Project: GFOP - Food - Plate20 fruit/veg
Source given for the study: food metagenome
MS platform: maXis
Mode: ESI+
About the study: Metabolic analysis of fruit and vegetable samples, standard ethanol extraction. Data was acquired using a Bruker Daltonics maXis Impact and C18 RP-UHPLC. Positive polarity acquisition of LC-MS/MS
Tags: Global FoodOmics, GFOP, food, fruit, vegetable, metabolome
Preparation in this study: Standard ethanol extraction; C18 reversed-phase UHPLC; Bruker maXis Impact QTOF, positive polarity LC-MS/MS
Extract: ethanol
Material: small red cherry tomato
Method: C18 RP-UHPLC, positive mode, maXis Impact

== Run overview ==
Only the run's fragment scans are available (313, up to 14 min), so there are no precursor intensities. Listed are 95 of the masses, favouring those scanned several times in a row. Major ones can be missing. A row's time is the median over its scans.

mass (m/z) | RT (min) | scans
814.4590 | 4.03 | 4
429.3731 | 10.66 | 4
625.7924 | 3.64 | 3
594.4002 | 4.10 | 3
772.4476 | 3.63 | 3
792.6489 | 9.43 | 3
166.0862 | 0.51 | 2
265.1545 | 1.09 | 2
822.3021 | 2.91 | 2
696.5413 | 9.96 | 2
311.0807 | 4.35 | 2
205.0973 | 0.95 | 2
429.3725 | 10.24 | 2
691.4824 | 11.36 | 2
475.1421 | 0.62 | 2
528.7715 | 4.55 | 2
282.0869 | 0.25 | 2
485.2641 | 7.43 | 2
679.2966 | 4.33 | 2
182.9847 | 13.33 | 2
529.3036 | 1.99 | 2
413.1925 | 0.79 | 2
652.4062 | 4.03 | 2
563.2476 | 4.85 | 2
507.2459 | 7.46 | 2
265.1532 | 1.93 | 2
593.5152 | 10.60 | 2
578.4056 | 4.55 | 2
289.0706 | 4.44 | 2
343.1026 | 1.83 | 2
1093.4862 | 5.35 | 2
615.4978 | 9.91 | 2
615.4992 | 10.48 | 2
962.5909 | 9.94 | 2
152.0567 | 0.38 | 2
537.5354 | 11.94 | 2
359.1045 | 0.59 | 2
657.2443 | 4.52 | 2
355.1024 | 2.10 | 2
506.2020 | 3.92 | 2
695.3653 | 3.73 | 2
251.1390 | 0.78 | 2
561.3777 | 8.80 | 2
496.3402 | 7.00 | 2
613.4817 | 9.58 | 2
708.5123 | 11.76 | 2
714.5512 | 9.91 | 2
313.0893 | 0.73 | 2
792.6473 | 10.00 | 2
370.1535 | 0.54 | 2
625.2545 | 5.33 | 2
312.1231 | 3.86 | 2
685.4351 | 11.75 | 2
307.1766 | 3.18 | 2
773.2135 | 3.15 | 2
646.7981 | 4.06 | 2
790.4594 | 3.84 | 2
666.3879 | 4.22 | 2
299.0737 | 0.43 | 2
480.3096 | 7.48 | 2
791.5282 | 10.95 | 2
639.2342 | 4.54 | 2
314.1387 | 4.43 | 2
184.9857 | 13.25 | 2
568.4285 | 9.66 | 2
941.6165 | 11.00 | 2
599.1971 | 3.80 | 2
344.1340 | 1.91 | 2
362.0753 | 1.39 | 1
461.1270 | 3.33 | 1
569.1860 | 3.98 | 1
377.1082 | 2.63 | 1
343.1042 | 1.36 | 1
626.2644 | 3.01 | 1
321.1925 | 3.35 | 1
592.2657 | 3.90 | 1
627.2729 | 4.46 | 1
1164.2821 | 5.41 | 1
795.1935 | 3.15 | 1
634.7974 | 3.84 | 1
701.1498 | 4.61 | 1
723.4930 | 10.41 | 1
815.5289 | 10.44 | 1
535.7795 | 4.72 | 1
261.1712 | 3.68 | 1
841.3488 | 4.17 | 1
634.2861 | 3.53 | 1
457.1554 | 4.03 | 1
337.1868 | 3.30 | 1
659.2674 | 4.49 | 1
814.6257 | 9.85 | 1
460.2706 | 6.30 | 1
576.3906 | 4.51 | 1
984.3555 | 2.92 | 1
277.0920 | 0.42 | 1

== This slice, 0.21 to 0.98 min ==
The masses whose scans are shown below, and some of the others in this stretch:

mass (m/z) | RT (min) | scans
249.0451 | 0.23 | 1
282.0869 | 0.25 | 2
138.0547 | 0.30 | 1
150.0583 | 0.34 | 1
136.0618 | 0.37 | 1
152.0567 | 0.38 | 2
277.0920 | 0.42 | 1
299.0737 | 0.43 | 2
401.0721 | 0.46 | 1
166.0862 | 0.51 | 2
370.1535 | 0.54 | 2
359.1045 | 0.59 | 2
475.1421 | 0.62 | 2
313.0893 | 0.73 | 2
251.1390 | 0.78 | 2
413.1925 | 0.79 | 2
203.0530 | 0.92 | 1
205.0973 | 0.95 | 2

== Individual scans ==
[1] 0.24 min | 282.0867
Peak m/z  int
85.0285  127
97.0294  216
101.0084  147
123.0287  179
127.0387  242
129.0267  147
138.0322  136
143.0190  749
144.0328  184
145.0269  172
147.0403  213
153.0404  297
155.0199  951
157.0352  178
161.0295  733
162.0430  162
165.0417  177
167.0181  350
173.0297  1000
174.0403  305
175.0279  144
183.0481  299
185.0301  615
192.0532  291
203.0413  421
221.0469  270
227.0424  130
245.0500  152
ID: Low-mass fragments fit 127.0387 C6H7O3+, 85.0285 C4H5O2+.

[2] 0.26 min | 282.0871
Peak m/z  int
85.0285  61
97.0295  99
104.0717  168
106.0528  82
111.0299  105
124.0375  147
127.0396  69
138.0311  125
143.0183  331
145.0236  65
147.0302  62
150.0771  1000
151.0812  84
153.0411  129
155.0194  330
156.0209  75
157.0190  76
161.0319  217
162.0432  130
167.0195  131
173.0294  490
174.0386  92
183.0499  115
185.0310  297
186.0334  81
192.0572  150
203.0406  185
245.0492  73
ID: Low-mass fragments fit 150.0771 C6H8N5+, 85.0285 C4H5O2+.

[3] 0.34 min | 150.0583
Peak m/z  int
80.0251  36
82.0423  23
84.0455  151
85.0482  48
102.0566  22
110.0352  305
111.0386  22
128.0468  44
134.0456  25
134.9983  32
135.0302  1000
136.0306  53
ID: Best ion formula, uncertain: C5H12NO2S+. The call may need more than this one scan. Some main peaks are unassigned, so the spectrum may be mixed.

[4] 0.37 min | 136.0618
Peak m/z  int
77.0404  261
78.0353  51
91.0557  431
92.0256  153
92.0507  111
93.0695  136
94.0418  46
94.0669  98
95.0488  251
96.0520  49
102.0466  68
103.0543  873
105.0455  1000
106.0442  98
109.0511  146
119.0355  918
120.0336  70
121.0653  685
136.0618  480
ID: Composition C5H6N5+; not identified further. Some main peaks are unassigned, so the spectrum may be mixed.

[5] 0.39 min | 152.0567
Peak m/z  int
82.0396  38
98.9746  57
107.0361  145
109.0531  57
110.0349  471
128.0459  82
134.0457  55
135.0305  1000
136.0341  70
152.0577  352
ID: guanine, C5H5N5O, [M+H]+, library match (level 2). SMILES Nc1nc(O)c2[nH]cnc2n1.
Assigned peaks:
- 110.0349 C4H4N3O+ loss of CH2N2
- 134.0457 C5H4N5+ loss of H2O
- 135.0305 C5H3N4O+ loss of NH3
- 152.0577 C5H6N5O+ (precursor)

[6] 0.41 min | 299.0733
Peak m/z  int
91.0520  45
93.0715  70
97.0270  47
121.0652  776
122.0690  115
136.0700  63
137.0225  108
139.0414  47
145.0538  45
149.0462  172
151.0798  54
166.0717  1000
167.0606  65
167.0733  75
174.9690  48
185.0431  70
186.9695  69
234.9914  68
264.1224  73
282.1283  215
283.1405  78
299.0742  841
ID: Low-mass fragments fit 121.0652 C8H9O+.

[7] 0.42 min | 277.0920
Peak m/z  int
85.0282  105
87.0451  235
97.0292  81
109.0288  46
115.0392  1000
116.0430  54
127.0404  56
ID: Best ion formula, uncertain: C11H17O8+. Confidence 0.50.
Assigned peaks:
- 85.0282 C4H5O2+
- 97.0292 C5H5O2+
- 109.0288 C6H5O2+
- 115.0392 C5H7O3+

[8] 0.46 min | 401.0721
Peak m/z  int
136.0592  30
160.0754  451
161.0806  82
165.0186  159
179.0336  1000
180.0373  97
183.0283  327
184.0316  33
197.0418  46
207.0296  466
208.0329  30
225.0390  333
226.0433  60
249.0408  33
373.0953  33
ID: Best ion formula, uncertain: C16H17O12+. Confidence 0.84.
Assigned peaks:
- 165.0186 C8H5O4+
- 179.0336 C9H7O4+
- 183.0283 C8H7O5+
- 207.0296 C10H7O5+
- 225.0390 C10H9O6+

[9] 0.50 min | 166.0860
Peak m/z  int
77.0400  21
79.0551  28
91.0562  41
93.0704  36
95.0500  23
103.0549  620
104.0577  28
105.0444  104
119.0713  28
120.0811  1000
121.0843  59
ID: Putatively Phenylalanine (C9H11NO2, [M+H]+): NC(Cc1ccccc1)C(=O)O.
Assigned peaks:
- 79.0551 C6H7+ (piece *c1ccccc1)
- 93.0704 C7H9+ (piece *Cc1ccccc1)
- 95.0500 C6H7O+ loss of C3H5NO
- 103.0549 C8H7+ loss of CH5NO2
- 120.0811 C8H10N+ phenylalanine immonium

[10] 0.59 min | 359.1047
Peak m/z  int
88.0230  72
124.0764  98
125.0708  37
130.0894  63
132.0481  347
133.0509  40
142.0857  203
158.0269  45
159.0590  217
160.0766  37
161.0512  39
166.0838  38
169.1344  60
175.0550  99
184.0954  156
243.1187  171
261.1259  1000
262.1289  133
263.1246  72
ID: Likely Phosphopantetheine, CC(C)(COP(=O)(O)O)C(O)C(=O)NCCC(=O)NCCS (C11H23N2O7PS, [M+H]+). Confidence 0.80. Likely class: Organic phosphoric acids and derivatives.
Ranked candidates for C11H23N2O7PS [M+H]+:
- Phosphopantetheine, CC(C)(COP(=O)(O)O)C(O)C(=O)NCCC(=O)NCCS, p=0.80
- other, p=0.20
Assigned peaks:
- 124.0764 C7H10NO+
- 132.0481 C5H10NOS+ (piece *CCC(=O)NCCS)
- 142.0857 C7H12NO2+
- 158.0269 C6H8NO2S+
- 159.0590 C6H11N2OS+
- 261.1259 C11H21N2O3S+ (piece *CC(C)(C)C(O)C(=O)NCCC(=O)NCCS)

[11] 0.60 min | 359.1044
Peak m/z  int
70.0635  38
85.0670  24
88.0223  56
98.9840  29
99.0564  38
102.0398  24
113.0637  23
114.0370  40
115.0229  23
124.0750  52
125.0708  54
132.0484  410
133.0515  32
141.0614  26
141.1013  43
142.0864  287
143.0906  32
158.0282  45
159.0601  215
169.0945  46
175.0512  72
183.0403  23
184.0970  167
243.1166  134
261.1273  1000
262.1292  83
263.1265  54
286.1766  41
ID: Likely Phosphopantetheine, CC(C)(COP(=O)(O)O)C(O)C(=O)NCCC(=O)NCCS (C11H23N2O7PS, [M+H]+). Confidence 0.80. Likely class: Organic phosphoric acids and derivatives.
Ranked candidates for C11H23N2O7PS [M+H]+:
- Phosphopantetheine, CC(C)(COP(=O)(O)O)C(O)C(=O)NCCC(=O)NCCS, p=0.80
- other, p=0.20
Assigned peaks:
- 88.0223 C3H6NS+
- 114.0370 C5H8NS+
- 124.0750 C7H10NO+
- 125.0708 C6H9N2O+
- 132.0484 C5H10NOS+ (piece *CCC(=O)NCCS)
- 141.1013 C7H13N2O+
- 142.0864 C7H12NO2+
- 175.0512 C7H12O3P+
- 184.0970 C9H14NO3+
- 261.1273 C11H21N2O3S+ (piece *CC(C)(C)C(O)C(=O)NCCC(=O)NCCS)

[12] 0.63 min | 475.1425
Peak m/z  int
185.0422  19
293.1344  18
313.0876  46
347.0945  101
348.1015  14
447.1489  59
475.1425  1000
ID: Likely formula C18H28O13 ([M+Na]+, ion C18H28NaO13+). Confidence 0.95. Likely class: Organooxygen compounds.
Ranked candidates for C18H28O13 [M+Na]+:
- CC1=C(OC2OC(CO)C(OC3OC(CO)C(O)C(O)C3O)C(O)C2O)C(=O)C(C)O1, p=0.20
- CC1=C(OC2OC(COC3OC(CO)C(O)C(O)C3O)C(O)C(O)C2O)C(=O)C(C)O1 (in silico), p=0.05
- other, p=0.75
Assigned peaks:
- 185.0422 C6H10NaO5+
- 347.0945 C12H20NaO10+
- 475.1425 C18H28NaO13+ (precursor)

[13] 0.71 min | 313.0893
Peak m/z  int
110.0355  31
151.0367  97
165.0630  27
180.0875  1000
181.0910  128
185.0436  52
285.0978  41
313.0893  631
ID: Best ion formula, uncertain: C12H18NaO8+. This scan alone may not settle the call. Some main peaks are unassigned, so the spectrum may be mixed.

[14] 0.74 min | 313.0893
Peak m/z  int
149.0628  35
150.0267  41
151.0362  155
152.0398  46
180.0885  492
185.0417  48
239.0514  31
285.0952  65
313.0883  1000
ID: Likely formula C12H18O8 ([M+Na]+, ion C12H18NaO8+).

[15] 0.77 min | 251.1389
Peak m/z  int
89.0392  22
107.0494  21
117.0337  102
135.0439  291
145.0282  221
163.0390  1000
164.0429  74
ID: Likely Caffeoyl putrescin, NCCCCNC(=O)C=Cc1ccc(O)c(O)c1 (C13H18N2O3, [M+H]+). Confidence 0.88.
Ranked candidates for C13H18N2O3 [M+H]+:
- Caffeoyl putrescin, NCCCCNC(=O)C=Cc1ccc(O)c(O)c1, p=0.88
- other, p=0.12
Assigned peaks:
- 117.0337 C8H5O+
- 135.0439 C8H7O2+ (piece *C=Cc1ccc(O)c(O)c1)
- 163.0390 C9H7O3+ caffeoyl acylium

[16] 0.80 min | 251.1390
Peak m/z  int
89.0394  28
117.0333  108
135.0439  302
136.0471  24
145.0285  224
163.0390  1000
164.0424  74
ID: Likely Caffeoyl putrescin, NCCCCNC(=O)C=Cc1ccc(O)c(O)c1 (C13H18N2O3, [M+H]+). Confidence 0.88. Likely class: Cinnamic acids and derivatives.
Ranked candidates for C13H18N2O3 [M+H]+:
- Caffeoyl putrescin, NCCCCNC(=O)C=Cc1ccc(O)c(O)c1, p=0.88
- other, p=0.12
Assigned peaks:
- 117.0333 C8H5O+
- 135.0439 C8H7O2+ (piece *C=Cc1ccc(O)c(O)c1)
- 163.0390 C9H7O3+ caffeoyl acylium

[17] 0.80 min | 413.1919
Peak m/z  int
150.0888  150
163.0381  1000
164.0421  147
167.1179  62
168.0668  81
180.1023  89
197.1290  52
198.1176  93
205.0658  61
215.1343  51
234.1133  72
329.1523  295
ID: Likely formula C19H28N2O8 ([M+H]+, ion C19H29N2O8+). Confidence 0.95. Likely class: Cinnamic acids and derivatives.
Ranked candidates for C19H28N2O8 [M+H]+:
- O=C(C=Cc1ccc(O)c(O)c1)NCCCCNCC(=O)C(O)C(O)C(O)CO (in silico), p=0.18
- other, p=0.82
Assigned peaks:
- 163.0381 C9H7O3+
- 167.1179 C9H15N2O+
- 180.1023 C10H14NO2+
- 197.1290 C10H17N2O2+

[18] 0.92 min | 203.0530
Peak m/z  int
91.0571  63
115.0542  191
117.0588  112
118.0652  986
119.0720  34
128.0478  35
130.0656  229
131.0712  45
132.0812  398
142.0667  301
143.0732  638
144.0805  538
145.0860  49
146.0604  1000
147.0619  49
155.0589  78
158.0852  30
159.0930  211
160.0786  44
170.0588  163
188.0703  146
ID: Low-mass fragments fit 130.0656 C9H8N+, 115.0542 C9H7+. Possible markers: 130.0656 (indole methylene).

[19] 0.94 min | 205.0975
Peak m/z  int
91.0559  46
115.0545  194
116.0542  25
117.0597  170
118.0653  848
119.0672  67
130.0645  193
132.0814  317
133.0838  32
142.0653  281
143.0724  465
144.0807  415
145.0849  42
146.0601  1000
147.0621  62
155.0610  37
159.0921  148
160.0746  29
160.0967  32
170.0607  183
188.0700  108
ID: Tryptophan, C11H12N2O2, [M+H]+, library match (level 2). SMILES NC(Cc1c[nH]c2ccccc12)C(=O)O Isomers are not excluded.
Assigned peaks:
- 115.0545 C9H7+ loss of C2H6N2O2
- 118.0653 C8H8N+ (piece *c1c[nH]c2ccccc12)
- 130.0645 C9H8N+ indolylmethyl (quinolinium)
- 132.0814 C9H10N+ (piece *Cc1c[nH]c2ccccc12)
- 142.0653 C10H8N+ loss of CH5NO2
- 143.0724 C10H9N+•
- 144.0807 C10H10N+ loss of CH3NO2
- 146.0601 C9H8NO+ loss of C2H5NO
- 159.0921 C10H11N2+ tryptophan immonium
- 170.0607 C11H8NO+ loss of H2O + NH3
- 188.0700 C11H10NO2+ loss of NH3

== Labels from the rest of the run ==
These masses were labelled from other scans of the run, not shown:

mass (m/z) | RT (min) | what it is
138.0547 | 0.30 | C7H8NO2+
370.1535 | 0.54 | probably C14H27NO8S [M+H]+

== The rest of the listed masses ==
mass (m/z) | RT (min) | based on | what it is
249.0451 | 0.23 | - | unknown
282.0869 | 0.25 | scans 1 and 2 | unknown
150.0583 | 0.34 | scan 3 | tentatively C5H12NO2S+ (the spectrum may be mixed)
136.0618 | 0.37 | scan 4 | probably C5H6N5+ (the spectrum may be mixed)
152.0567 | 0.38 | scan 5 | putatively guanine, C5H5N5O [M+H]+
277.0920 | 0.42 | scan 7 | tentatively C11H17O8+
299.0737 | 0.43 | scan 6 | unknown
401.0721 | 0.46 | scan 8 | tentatively C16H17O12+
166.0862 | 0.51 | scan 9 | putatively Phenylalanine, C9H11NO2 [M+H]+
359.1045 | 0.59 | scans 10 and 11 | likely Phosphopantetheine, C11H23N2O7PS [M+H]+
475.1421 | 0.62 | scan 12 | probably C18H28O13 [M+Na]+
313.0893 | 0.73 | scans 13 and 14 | probably C12H18O8 [M+Na]+
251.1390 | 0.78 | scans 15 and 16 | likely Caffeoyl putrescin, C13H18N2O3 [M+H]+
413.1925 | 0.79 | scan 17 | probably C19H28N2O8 [M+H]+
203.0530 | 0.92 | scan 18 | unknown
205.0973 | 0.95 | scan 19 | putatively Tryptophan, C11H12N2O2 [M+H]+